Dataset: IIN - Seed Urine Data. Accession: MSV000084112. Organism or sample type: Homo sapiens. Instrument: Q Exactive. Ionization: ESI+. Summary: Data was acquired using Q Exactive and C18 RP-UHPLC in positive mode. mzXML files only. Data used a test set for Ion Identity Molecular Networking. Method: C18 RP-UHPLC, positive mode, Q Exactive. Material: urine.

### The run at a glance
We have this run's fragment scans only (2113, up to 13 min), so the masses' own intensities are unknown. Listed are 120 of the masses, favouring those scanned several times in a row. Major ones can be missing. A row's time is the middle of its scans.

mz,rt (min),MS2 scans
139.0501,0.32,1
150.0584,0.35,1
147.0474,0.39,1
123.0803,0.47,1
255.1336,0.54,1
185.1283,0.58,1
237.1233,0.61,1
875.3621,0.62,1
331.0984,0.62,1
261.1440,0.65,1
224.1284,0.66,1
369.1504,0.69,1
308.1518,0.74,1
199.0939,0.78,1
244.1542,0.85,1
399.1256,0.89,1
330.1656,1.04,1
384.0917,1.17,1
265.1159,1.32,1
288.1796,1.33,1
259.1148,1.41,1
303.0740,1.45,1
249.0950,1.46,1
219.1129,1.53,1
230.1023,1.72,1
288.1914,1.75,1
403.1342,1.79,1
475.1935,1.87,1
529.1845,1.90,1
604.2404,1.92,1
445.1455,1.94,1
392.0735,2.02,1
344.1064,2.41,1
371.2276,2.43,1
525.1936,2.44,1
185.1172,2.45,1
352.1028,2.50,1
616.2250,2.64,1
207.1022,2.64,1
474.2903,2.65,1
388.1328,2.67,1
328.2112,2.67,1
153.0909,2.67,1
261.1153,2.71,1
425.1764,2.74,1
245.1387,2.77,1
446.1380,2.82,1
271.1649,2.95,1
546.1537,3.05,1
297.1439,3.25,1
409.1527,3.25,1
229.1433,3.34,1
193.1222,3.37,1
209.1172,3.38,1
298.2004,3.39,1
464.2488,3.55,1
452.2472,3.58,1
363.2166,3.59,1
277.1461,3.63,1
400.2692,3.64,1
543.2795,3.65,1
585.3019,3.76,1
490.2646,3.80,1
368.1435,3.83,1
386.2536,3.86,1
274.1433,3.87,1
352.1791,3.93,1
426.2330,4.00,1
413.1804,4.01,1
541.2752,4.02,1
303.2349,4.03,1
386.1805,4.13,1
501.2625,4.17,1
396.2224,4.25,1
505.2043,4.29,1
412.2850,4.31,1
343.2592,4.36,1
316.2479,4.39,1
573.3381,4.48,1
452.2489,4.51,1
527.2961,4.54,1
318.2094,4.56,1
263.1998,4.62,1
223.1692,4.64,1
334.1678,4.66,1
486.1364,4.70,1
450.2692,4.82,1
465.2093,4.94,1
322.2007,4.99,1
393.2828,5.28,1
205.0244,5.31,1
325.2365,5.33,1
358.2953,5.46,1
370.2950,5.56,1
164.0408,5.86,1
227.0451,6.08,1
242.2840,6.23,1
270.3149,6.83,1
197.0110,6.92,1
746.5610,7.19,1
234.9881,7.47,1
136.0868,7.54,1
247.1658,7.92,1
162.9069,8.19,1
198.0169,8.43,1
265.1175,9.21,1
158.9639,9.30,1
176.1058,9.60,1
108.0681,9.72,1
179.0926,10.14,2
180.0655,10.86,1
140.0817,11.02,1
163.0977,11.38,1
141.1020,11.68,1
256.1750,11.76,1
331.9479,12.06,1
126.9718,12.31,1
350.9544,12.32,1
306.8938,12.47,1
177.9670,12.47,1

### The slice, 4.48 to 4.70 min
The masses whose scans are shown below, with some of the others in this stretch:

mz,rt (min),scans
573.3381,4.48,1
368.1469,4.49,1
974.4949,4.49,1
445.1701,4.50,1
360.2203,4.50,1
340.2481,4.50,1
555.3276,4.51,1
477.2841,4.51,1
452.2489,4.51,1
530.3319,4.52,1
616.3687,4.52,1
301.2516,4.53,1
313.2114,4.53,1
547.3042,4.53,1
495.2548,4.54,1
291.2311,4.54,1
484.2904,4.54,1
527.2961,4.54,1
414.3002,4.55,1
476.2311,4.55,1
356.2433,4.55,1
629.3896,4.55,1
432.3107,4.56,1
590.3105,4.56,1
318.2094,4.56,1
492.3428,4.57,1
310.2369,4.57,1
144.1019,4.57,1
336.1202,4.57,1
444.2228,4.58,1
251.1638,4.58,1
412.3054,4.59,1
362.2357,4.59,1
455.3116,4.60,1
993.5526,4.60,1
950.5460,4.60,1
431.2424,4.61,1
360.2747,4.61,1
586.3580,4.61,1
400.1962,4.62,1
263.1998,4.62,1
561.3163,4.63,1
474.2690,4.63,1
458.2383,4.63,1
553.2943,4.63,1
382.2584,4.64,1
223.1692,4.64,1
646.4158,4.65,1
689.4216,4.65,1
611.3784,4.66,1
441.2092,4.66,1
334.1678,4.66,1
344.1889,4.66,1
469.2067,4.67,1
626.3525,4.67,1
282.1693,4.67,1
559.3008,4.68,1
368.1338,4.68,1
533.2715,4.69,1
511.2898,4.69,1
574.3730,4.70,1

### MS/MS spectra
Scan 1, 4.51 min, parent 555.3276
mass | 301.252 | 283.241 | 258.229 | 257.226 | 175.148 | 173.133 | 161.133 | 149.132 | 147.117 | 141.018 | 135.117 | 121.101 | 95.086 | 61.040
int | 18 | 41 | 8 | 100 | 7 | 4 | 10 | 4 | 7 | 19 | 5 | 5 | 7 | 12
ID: Small ions: 161.133 C12H17+, 147.117 C11H15+, 135.117 C10H15+, 95.086 C7H11+. Candidate ion formulas, none certain: C28H47N2O9+, score 0.47.

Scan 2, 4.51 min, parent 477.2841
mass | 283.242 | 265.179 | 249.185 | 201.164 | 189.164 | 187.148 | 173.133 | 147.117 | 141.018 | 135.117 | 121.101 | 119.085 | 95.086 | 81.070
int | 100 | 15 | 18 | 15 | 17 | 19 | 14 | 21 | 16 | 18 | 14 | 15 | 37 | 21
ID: Best ion formula, uncertain: C27H41O7+. Estimated probability 0.72.
Peaks:
  283.242 = C21H31+
  265.179 = C16H25O3+
  249.185 = C16H25O2+
  201.164 = C15H21+
  189.164 = C14H21+
  187.148 = C14H19+
  173.133 = C13H17+
  147.117 = C11H15+
  141.018 = C6H5O4+
  135.117 = C10H15+
  121.101 = C9H13+
  119.085 = C9H11+
  95.086 = C7H11+
  81.070 = C6H9+

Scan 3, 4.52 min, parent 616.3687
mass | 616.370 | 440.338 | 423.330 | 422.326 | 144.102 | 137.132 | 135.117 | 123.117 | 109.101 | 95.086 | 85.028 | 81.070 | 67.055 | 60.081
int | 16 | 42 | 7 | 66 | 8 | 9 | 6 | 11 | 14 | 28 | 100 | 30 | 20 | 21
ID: C31H54NO11+; most likely C31H53NO11 as [M+H]+. No structure assigned. Estimated probability 0.88.
Peaks:
  616.370 = C31H54NO11+ (precursor)
  440.338 = C25H46NO5+
  422.326 = C25H44NO4+
  144.102 = C7H14NO2+
  137.132 = C10H17+
  135.117 = C10H15+
  123.117 = C9H15+
  109.101 = C8H13+
  95.086 = C7H11+
  85.028 = C4H5O2+
  81.070 = C6H9+
  67.055 = C5H7+
  60.081 = C3H10N+

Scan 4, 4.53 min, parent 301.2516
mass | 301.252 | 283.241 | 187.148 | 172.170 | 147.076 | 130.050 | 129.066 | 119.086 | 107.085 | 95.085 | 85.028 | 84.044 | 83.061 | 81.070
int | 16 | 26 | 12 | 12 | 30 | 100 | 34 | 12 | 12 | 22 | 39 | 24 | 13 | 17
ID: Best ion formula, uncertain: C21H33O+. This spectrum alone may not be enough to confirm it. Much of the strong signal is not assigned to this ion.

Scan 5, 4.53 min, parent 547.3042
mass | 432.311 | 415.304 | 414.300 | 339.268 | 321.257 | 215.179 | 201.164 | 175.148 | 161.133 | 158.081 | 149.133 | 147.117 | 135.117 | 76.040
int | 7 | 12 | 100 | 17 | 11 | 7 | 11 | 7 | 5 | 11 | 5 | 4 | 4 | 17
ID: The ion is C26H47N2O8S+.

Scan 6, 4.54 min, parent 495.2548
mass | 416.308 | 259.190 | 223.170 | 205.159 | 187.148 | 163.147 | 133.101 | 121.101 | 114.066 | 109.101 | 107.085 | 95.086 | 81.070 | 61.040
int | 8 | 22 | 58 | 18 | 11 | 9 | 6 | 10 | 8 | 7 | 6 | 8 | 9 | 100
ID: Small ions: 163.147 C12H19+, 133.101 C10H13+, 121.101 C9H13+, 114.066 C4H8N3O+, 109.101 C8H13+, 107.085 C8H11+, 95.086 C7H11+, 81.070 C6H9+. Candidate ion formulas, none certain: C21H39N2O11+, score 0.44.

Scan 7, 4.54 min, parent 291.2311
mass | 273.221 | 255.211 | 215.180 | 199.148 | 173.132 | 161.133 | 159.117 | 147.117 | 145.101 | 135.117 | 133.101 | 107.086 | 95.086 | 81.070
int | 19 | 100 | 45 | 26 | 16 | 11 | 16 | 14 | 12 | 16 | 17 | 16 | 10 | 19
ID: The ion is C19H31O2+. Estimated probability 1.00. Class: Steroids and steroid derivatives.
Peaks:
  273.221 = C19H29O+
  255.211 = C19H27+
  215.180 = C16H23+
  173.132 = C13H17+
  161.133 = C12H17+
  159.117 = C12H15+
  147.117 = C11H15+
  145.101 = C11H13+
  135.117 = C10H15+
  133.101 = C10H13+
  107.086 = C8H11+
  95.086 = C7H11+
  81.070 = C6H9+

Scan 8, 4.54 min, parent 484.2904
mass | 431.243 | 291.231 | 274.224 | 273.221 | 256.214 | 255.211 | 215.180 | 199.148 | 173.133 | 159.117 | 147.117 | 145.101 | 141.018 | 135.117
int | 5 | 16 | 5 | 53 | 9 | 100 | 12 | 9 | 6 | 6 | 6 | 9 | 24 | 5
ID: [M+NH4]+ of C25H38O8; probably Androsterone glucuronide, CC12CCC3C(CCC4CC(OC5OC(C(=O)O)C(O)C(O)C5O)CCC43C)C1CCC2=O or a near isomer. Estimated probability 0.75.
Peaks:
  431.243 = C25H35O6+
  291.231 = C19H31O2+
  273.221 = C19H29O+
  255.211 = C19H27+
  215.180 = C16H23+
  199.148 = C15H19+
  173.133 = C13H17+
  159.117 = C12H15+
  147.117 = C11H15+
  145.101 = C11H13+
  141.018 = C6H5O4+
  135.117 = C10H15+

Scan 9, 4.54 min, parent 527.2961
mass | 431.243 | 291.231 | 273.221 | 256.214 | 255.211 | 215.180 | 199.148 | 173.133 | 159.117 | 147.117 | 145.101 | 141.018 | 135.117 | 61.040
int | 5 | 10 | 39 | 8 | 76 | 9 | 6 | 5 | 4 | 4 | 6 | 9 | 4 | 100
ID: Candidate ion formulas, none certain: C26H43N2O9+, score 0.51. Under C26H43N2O9+: fragment formulas: 431.243 C25H35O6+, 291.231 C19H31O2+, 273.221 C19H29O+, 255.211 C19H27+, 215.180 C16H23+, 199.148 C15H19+, 173.133 C13H17+, 159.117 C12H15+, 145.101 C11H13+, 141.018 C6H5O4+.

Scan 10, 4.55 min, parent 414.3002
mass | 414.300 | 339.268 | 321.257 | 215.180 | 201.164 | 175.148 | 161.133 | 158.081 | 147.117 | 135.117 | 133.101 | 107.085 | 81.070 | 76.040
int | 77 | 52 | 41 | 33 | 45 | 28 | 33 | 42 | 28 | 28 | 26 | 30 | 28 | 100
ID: The ion is C26H40NO3+. Estimated probability 1.00. Class: Steroids and steroid derivatives.
Peaks:
  414.300 = C26H40NO3+ (precursor)
  339.268 = C24H35O+
  321.257 = C24H33+
  215.180 = C16H23+
  201.164 = C15H21+
  175.148 = C13H19+
  161.133 = C12H17+
  158.081 = C7H12NO3+
  147.117 = C11H15+
  135.117 = C10H15+
  133.101 = C10H13+
  107.085 = C8H11+
  81.070 = C6H9+
  76.040 = C2H6NO2+

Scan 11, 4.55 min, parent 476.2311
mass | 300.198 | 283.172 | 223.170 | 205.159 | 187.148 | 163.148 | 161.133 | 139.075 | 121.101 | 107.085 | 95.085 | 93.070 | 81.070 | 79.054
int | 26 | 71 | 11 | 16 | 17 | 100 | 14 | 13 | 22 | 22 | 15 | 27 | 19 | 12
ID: Neutral losses: C6H8O6 to 300.198. Small ions: 163.148 C12H19+, 161.133 C12H17+, 121.101 C9H13+, 107.085 C8H11+, 95.085 C7H11+, 93.070 C7H9+, 81.070 C6H9+, 79.054 C6H7+. Candidate ion formulas, none certain: C22H38NO8S+, score 0.44.

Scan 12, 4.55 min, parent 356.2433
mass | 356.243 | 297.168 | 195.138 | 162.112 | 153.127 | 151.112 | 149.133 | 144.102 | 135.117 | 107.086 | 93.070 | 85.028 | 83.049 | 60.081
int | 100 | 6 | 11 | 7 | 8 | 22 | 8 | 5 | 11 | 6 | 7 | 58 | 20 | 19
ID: Lipid: CAR 12:2;O (C19H33NO5, [M+H]+). The places of the oxygens and of any double bond are not determined.
Peaks:
  356.243 = C19H34NO5+ (precursor)
  297.168 = C16H25O5+
  195.138 = C12H19O2+
  162.112 = C7H16NO3+
  153.127 = C10H17O+
  151.112 = C10H15O+
  149.133 = C11H17+
  144.102 = C7H14NO2+
  135.117 = C10H15+
  107.086 = C8H11+
  93.070 = C7H9+
  85.028 = C4H5O2+
  83.049 = C5H7O+
  60.081 = C3H10N+

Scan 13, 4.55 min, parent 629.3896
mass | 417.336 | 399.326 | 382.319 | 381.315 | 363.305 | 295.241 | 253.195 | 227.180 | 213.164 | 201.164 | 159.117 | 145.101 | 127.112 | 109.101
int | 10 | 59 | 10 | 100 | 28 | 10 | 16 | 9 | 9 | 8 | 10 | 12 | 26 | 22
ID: C33H57O11+; most likely C33H56O11 as [M+H]+. No structure assigned. Estimated probability 0.93. Class: Steroids and steroid derivatives.
Peaks:
  417.336 = C27H45O3+
  399.326 = C27H43O2+
  295.241 = C22H31+
  253.195 = C19H25+
  227.180 = C17H23+
  213.164 = C16H21+
  201.164 = C15H21+
  159.117 = C12H15+
  145.101 = C11H13+
  127.112 = C8H15O+
  109.101 = C8H13+

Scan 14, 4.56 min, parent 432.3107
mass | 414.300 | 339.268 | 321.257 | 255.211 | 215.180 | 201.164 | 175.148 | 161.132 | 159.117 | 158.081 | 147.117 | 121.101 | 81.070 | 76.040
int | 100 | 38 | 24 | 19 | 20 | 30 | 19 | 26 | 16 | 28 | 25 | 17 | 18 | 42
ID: C26H43NO5, seen as [M+H-H2O]+. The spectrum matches Glycoursodeoxycholic acid, OC1CCC2(C)C(C1)CC(O)C1C2CCC2(C)C(C(C)CCC(=O)NCC(=O)O)CCC12 (MSI level 2).
Peaks:
  414.300 = C26H40NO3+
  339.268 = C24H35O+
  321.257 = C24H33+
  215.180 = C16H23+
  201.164 = C15H21+
  175.148 = C13H19+
  161.132 = C12H17+
  159.117 = C12H15+
  158.081 = C7H12NO3+
  147.117 = C11H15+
  121.101 = C9H13+
  81.070 = C6H9+
  76.040 = C2H6NO2+

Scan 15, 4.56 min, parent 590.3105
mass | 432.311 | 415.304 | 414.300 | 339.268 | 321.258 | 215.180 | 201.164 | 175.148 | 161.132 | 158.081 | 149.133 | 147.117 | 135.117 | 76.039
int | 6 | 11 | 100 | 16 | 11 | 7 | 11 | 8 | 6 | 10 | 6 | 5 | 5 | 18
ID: Candidate ion formulas, none certain: C35H44NO7+, score 0.54; C27H48N3O9S+, score 0.26. Under C35H44NO7+: assigned ions: 339.268 C24H35O+, 321.258 C24H33+, 215.180 C16H23+, 201.164 C15H21+, 175.148 C13H19+, 161.132 C12H17+, 158.081 C7H12NO3+, 149.133 C11H17+, 147.117 C11H15+, 135.117 C10H15+, 76.039 C2H6NO2+.

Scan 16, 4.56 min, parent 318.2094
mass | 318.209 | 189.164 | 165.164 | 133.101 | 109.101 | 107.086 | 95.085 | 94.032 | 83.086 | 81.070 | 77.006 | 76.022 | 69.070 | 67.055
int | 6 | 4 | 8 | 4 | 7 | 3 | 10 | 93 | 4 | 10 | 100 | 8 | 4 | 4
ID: The ion is C16H32NO3S+. Estimated probability 0.96.
Peaks:
  318.209 = C16H32NO3S+ (precursor)
  189.164 = C14H21+
  165.164 = C12H21+
  109.101 = C8H13+
  95.085 = C7H11+
  94.032 = C2H8NOS+
  81.070 = C6H9+
  77.006 = C2H5OS+
  76.022 = C2H6NS+
  69.070 = C5H9+

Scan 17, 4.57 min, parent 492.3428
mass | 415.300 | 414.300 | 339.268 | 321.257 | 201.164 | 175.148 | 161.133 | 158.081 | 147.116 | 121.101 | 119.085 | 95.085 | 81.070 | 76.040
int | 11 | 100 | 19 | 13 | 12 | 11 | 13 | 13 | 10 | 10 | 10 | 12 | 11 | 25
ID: C27H46N3O5+; most likely C27H45N3O5 as [M+H]+. No structure assigned. Estimated probability 0.83.
Candidates for C27H45N3O5 [M+H]+, with the chance of each:
  CC(CCC(=O)NCC(=O)O)C1CCC2C3C(O)CC4CC(NC(N)=O)CCC4(C)C3CCC12C (in silico) (15%)
  none of these (85%)
Peaks:
  414.300 = C26H40NO3+
  339.268 = C24H35O+
  321.257 = C24H33+
  201.164 = C15H21+
  175.148 = C13H19+
  161.133 = C12H17+
  158.081 = C7H12NO3+
  147.116 = C11H15+
  121.101 = C9H13+
  119.085 = C9H11+
  95.085 = C7H11+
  81.070 = C6H9+
  76.040 = C2H6NO2+

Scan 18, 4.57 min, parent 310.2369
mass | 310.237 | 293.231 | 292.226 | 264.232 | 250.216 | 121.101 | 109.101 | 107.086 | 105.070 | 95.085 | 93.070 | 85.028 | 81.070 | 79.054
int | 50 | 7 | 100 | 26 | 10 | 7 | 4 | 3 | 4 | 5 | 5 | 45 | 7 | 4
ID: The ion is C18H32NO3+. Estimated probability 0.96.
Peaks:
  310.237 = C18H32NO3+ (precursor)
  292.226 = C18H30NO2+
  264.232 = C17H30NO+
  250.216 = C16H28NO+
  121.101 = C9H13+
  95.085 = C7H11+
  93.070 = C7H9+
  85.028 = C4H5O2+
  81.070 = C6H9+

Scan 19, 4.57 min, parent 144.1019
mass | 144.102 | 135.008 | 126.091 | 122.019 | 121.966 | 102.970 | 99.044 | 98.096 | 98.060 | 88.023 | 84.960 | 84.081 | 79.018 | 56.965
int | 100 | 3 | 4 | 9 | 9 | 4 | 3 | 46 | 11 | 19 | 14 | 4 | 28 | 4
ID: The ion is C7H14NO2+. Estimated probability 1.00.
Peaks:
  144.102 = C7H14NO2+ (precursor)
  126.091 = C7H12NO+
  99.044 = C5H7O2+
  98.096 = C6H12N+
  98.060 = C5H8NO+
  84.081 = C5H10N+
  79.018 = C5H3O+

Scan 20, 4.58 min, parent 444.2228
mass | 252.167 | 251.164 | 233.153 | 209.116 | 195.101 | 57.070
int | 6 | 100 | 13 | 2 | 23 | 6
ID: C21H34NO9+; most likely C21H30O9 as [M+NH4]+. No structure assigned. Estimated probability 0.99.
Candidates for C21H30O9 [M+NH4]+, with the chance of each:
  CC(C)(C)c1cc(C(=O)OC2OC(C(=O)O)C(O)C(O)C2O)cc(C(C)(C)C)c1O (in silico) (9%)
  CC(C)(C)c1cc(C(=O)O)cc(C(C)(C)C)c1OC1OC(C(=O)O)C(O)C(O)C1O (in silico) (3%)
  none of these (88%)
Peaks:
  251.164 = C15H23O3+
  233.153 = C15H21O2+
  195.101 = C11H15O3+
  57.070 = C4H9+

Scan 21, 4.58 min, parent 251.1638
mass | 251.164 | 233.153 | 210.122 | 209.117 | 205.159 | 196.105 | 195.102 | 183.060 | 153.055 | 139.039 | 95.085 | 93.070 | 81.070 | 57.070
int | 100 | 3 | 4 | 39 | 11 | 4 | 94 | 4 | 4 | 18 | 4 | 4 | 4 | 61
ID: The ion is C15H23O3+. May be an in-source fragment. Estimated probability 1.00.
Peaks:
  251.164 = C15H23O3+ (precursor)
  209.117 = C12H17O3+
  205.159 = C14H21O+
  195.102 = C11H15O3+
  139.039 = C7H7O3+
  95.085 = C7H11+
  93.070 = C7H9+
  81.070 = C6H9+
  57.070 = C4H9+

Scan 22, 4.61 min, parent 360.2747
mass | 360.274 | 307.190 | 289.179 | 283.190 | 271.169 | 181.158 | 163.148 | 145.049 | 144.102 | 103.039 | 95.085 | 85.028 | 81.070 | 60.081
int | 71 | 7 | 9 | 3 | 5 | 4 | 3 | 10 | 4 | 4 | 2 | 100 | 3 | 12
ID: CAR 12:0;O, C19H37NO5, [M+H]+; acylcarnitine by its class-specific fragments.
Peaks:
  360.274 = C19H38NO5+ (precursor)
  145.049 = C6H9O4+
  144.102 = C7H14NO2+
  103.039 = C4H7O3+
  85.028 = C4H5O2+
  60.081 = C3H10N+

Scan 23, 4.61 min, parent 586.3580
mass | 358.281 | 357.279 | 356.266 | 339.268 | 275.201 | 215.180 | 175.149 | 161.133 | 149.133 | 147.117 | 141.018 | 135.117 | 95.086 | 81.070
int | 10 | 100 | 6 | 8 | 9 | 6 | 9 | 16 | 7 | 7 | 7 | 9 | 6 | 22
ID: C30H52NO10+; most likely C30H48O10 as [M+NH4]+. No structure assigned. Estimated probability 0.97. Class: Steroids and steroid derivatives.
Candidates for C30H48O10 [M+NH4]+, with the chance of each:
  CC(CCC(=O)O)C1CCC2C3C(O)CC4CC(OC5OC(C(=O)O)C(O)C(O)C5O)CCC4(C)C3CCC12C (14%)
  chenodeoxycholoyl-24-O-(beta-glucuronate), CC(CCC(=O)OC1OC(C(=O)O)C(O)C(O)C1O)C1CCC2C3C(O)CC4CC(O)CCC4(C)C3CCC12C (11%)
  hyodeoxycholate 6-O-(beta-glucuronate), CC(CCC(=O)O)C1CCC2C3CC(OC4OC(C(=O)O)C(O)C(O)C4O)C4CC(O)CCC4(C)C3CCC12C (6%)
  deoxycholic acid 3-glucuronide, CC(CCC(=O)O)C1CCC2C3CCC4CC(OC5OC(C(=O)O)C(O)C(O)C5O)CCC4(C)C3CC(O)C12C (5%)
  none of these (64%)
Peaks:
  357.279 = C24H37O2+
  275.201 = C18H27O2+
  215.180 = C16H23+
  175.149 = C13H19+
  161.133 = C12H17+
  149.133 = C11H17+
  147.117 = C11H15+
  141.018 = C6H5O4+
  135.117 = C10H15+
  95.086 = C7H11+
  81.070 = C6H9+

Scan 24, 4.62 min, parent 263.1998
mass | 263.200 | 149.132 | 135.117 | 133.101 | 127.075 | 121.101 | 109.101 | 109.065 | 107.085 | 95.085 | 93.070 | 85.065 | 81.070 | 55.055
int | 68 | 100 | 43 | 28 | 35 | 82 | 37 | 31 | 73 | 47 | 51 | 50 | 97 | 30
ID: The ion is C17H27O2+. Estimated probability 1.00.
Peaks:
  263.200 = C17H27O2+ (precursor)
  149.132 = C11H17+
  135.117 = C10H15+
  133.101 = C10H13+
  127.075 = C7H11O2+
  121.101 = C9H13+
  109.101 = C8H13+
  109.065 = C7H9O+
  107.085 = C8H11+
  95.085 = C7H11+
  93.070 = C7H9+
  85.065 = C5H9O+
  81.070 = C6H9+
  55.055 = C4H7+

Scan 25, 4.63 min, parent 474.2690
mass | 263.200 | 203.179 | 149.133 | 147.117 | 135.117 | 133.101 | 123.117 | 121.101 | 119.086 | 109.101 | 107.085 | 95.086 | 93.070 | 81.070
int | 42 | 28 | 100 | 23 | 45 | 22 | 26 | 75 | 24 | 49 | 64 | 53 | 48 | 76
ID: C23H40NO9+; most likely C23H36O9 as [M+NH4]+. No structure assigned. Estimated probability 0.95.
Peaks:
  263.200 = C17H27O2+
  203.179 = C15H23+
  149.133 = C11H17+
  147.117 = C11H15+
  135.117 = C10H15+
  133.101 = C10H13+
  123.117 = C9H15+
  121.101 = C9H13+
  119.086 = C9H11+
  109.101 = C8H13+
  107.085 = C8H11+
  95.086 = C7H11+
  93.070 = C7H9+
  81.070 = C6H9+

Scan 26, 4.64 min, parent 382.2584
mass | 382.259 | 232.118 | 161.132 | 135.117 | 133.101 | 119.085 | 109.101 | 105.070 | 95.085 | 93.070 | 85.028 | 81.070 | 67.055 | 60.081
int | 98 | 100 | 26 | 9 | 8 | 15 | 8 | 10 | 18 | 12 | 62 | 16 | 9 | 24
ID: CAR 14:3;O, C21H35NO5, [M+H]+; acylcarnitine by its class-specific fragments.
Peaks:
  382.259 = C21H36NO5+ (precursor)
  232.118 = C10H18NO5+
  161.132 = C12H17+
  135.117 = C10H15+
  133.101 = C10H13+
  119.085 = C9H11+
  109.101 = C8H13+
  105.070 = C8H9+
  95.085 = C7H11+
  93.070 = C7H9+
  85.028 = C4H5O2+
  81.070 = C6H9+
  67.055 = C5H7+
  60.081 = C3H10N+

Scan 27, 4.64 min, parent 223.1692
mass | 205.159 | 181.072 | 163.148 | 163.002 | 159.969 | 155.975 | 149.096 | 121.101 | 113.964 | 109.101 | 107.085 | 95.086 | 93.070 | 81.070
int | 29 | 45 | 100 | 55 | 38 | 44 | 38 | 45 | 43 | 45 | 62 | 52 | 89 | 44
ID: The ion is C14H23O2+. Estimated probability 0.97.
Peaks:
  205.159 = C14H21O+
  163.148 = C12H19+
  149.096 = C10H13O+
  121.101 = C9H13+
  109.101 = C8H13+
  107.085 = C8H11+
  95.086 = C7H11+
  93.070 = C7H9+
  81.070 = C6H9+

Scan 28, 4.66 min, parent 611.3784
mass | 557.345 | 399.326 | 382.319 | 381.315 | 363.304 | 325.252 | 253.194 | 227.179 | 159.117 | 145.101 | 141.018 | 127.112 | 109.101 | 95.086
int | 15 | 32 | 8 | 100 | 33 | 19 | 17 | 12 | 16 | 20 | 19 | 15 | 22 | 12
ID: The ion is C33H55O10+. Estimated probability 0.93.
Peaks:
  557.345 = C33H49O7+
  399.326 = C27H43O2+
  381.315 = C27H41O+
  325.252 = C23H33O+
  253.194 = C19H25+
  227.179 = C17H23+
  159.117 = C12H15+
  145.101 = C11H13+
  141.018 = C6H5O4+
  127.112 = C8H15O+
  109.101 = C8H13+
  95.086 = C7H11+

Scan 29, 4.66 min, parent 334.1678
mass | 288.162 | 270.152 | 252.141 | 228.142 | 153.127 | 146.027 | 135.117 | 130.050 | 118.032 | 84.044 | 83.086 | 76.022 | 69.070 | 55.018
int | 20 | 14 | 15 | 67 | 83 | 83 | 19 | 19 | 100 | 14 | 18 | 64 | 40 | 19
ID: C15H28NO5S+; most likely C15H27NO5S as [M+H]+. No structure assigned. Estimated probability 0.99. Class: Carboxylic acids and derivatives.
Candidates for C15H27NO5S [M+H]+, with the chance of each:
  CCCCCCCC(CC(=O)O)SCC(NC(C)=O)C(=O)O (in silico) (11%)
  CCCCCCCC(O)CC(=O)SCC(NC(C)=O)C(=O)O (in silico) (4%)
  none of these (85%)
Peaks:
  288.162 = C14H26NO3S+
  270.152 = C14H24NO2S+
  252.141 = C14H22NOS+
  228.142 = C12H22NOS+
  153.127 = C10H17O+
  146.027 = C5H8NO2S+
  135.117 = C10H15+
  130.050 = C5H8NO3+
  118.032 = C4H8NOS+
  84.044 = C4H6NO+
  83.086 = C6H11+
  76.022 = C2H6NS+
  69.070 = C5H9+
  55.018 = C3H3O+

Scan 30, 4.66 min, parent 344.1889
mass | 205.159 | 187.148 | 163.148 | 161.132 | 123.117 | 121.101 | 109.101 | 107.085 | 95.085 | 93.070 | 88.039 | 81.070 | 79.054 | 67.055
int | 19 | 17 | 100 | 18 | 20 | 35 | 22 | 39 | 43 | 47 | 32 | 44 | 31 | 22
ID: Best ion formula, uncertain: C17H30NO4S+. Estimated probability 0.88.
Peaks:
  205.159 = C14H21O+
  187.148 = C14H19+
  163.148 = C12H19+
  161.132 = C12H17+
  123.117 = C9H15+
  121.101 = C9H13+
  109.101 = C8H13+
  107.085 = C8H11+
  95.085 = C7H11+
  93.070 = C7H9+
  88.039 = C3H6NO2+
  81.070 = C6H9+
  79.054 = C6H7+
  67.055 = C5H7+

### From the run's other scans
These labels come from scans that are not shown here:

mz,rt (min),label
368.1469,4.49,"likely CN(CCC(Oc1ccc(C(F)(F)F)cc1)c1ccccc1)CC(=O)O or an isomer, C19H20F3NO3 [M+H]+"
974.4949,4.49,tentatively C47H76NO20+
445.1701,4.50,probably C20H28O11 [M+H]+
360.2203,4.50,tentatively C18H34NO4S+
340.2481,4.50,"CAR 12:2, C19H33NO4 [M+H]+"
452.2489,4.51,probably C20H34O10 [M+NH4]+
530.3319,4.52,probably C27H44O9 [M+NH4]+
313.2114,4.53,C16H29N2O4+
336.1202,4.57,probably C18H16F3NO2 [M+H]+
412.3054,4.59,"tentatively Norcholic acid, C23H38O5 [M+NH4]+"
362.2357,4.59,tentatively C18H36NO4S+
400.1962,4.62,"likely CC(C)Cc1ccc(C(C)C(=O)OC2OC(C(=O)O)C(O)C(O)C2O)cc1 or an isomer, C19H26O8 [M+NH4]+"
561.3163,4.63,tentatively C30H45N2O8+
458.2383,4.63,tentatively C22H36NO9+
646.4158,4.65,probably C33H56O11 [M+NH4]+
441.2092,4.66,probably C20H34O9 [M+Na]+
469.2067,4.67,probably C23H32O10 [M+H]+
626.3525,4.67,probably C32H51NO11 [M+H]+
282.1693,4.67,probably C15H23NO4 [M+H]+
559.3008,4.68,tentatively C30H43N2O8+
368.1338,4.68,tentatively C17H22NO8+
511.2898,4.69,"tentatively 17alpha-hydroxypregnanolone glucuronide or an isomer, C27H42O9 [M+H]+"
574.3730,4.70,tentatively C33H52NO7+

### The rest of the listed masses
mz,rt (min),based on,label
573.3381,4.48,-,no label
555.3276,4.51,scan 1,no label
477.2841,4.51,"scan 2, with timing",probably [M+H-2H2O]+ of the molecule that gives 530.3319 (C27H44O9)
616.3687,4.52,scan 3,probably C31H53NO11 [M+H]+
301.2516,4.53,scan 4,tentatively C21H33O+ (the spectrum may be mixed)
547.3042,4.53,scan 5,probably C26H47N2O8S+
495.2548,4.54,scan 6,no label
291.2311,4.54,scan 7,C19H31O2+
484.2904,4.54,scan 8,"likely Androsterone glucuronide or an isomer, C25H38O8 [M+NH4]+"
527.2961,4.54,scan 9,no label
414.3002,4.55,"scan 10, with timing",probably [M+H-2H2O]+ of the molecule that gives 432.3107 (putatively Glycoursodeoxycholic acid)
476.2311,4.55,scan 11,no label
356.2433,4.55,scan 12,"CAR 12:2;O, C19H33NO5 [M+H]+"
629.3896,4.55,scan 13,probably C33H56O11 [M+H]+
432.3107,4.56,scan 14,"putatively Glycoursodeoxycholic acid, C26H43NO5 [M+H-H2O]+"
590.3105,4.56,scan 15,no label
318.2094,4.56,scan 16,C16H32NO3S+
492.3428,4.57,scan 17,probably C27H45N3O5 [M+H]+
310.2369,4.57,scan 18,C18H32NO3+
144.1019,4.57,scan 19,C7H14NO2+
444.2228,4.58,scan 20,probably C21H30O9 [M+NH4]+
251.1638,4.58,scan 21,C15H23O3+
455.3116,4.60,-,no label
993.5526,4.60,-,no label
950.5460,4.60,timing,probably [2M+NH4]+ of the molecule that gives 484.2904 (likely Androsterone glucuronide or an isomer)
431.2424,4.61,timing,probably [M+H-2H2O]+ of the molecule that gives 484.2904 (likely Androsterone glucuronide or an isomer)
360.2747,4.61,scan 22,"CAR 12:0;O, C19H37NO5 [M+H]+"
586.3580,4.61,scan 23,probably C30H48O10 [M+NH4]+
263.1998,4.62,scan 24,C17H27O2+
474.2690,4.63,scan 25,probably C23H36O9 [M+NH4]+
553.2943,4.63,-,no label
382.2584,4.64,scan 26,"CAR 14:3;O, C21H35NO5 [M+H]+"
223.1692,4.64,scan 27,C14H23O2+
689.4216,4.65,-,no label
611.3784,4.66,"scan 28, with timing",probably [M+H-H2O]+ of the molecule that gives 646.4158 (C33H56O11)
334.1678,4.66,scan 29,probably C15H27NO5S [M+H]+
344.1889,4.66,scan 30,tentatively C17H30NO4S+
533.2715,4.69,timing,probably [M+Na]+ of the molecule that gives 511.2898 (tentatively 17alpha-hydroxypregnanolone glucuronide or an isomer)

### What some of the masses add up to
- At 4.52 min, 2 masses probably come from one molecule, C27H44O9: 530.3319 [M+NH4]+ and 477.2841 [M+H-2H2O]+.
- At 4.54 min, 3 masses probably come from one molecule, likely Androsterone glucuronide or an isomer (C25H38O8): 484.2904 [M+NH4]+, 431.2424 [M+H-2H2O]+ and 950.5460 [2M+NH4]+.
- At 4.56 min, 2 masses probably come from one molecule, putatively Glycoursodeoxycholic acid (C26H43NO5): 432.3107 [M+H-H2O]+ and 414.3002 [M+H-2H2O]+.
- At 4.65 min, 2 masses probably come from one molecule, C33H56O11: 646.4158 [M+NH4]+ and 611.3784 [M+H-H2O]+.
- At 4.69 min, 2 masses probably come from one molecule, tentatively 17alpha-hydroxypregnanolone glucuronide or an isomer (C27H42O9): 511.2898 [M+H]+ and 533.2715 [M+Na]+.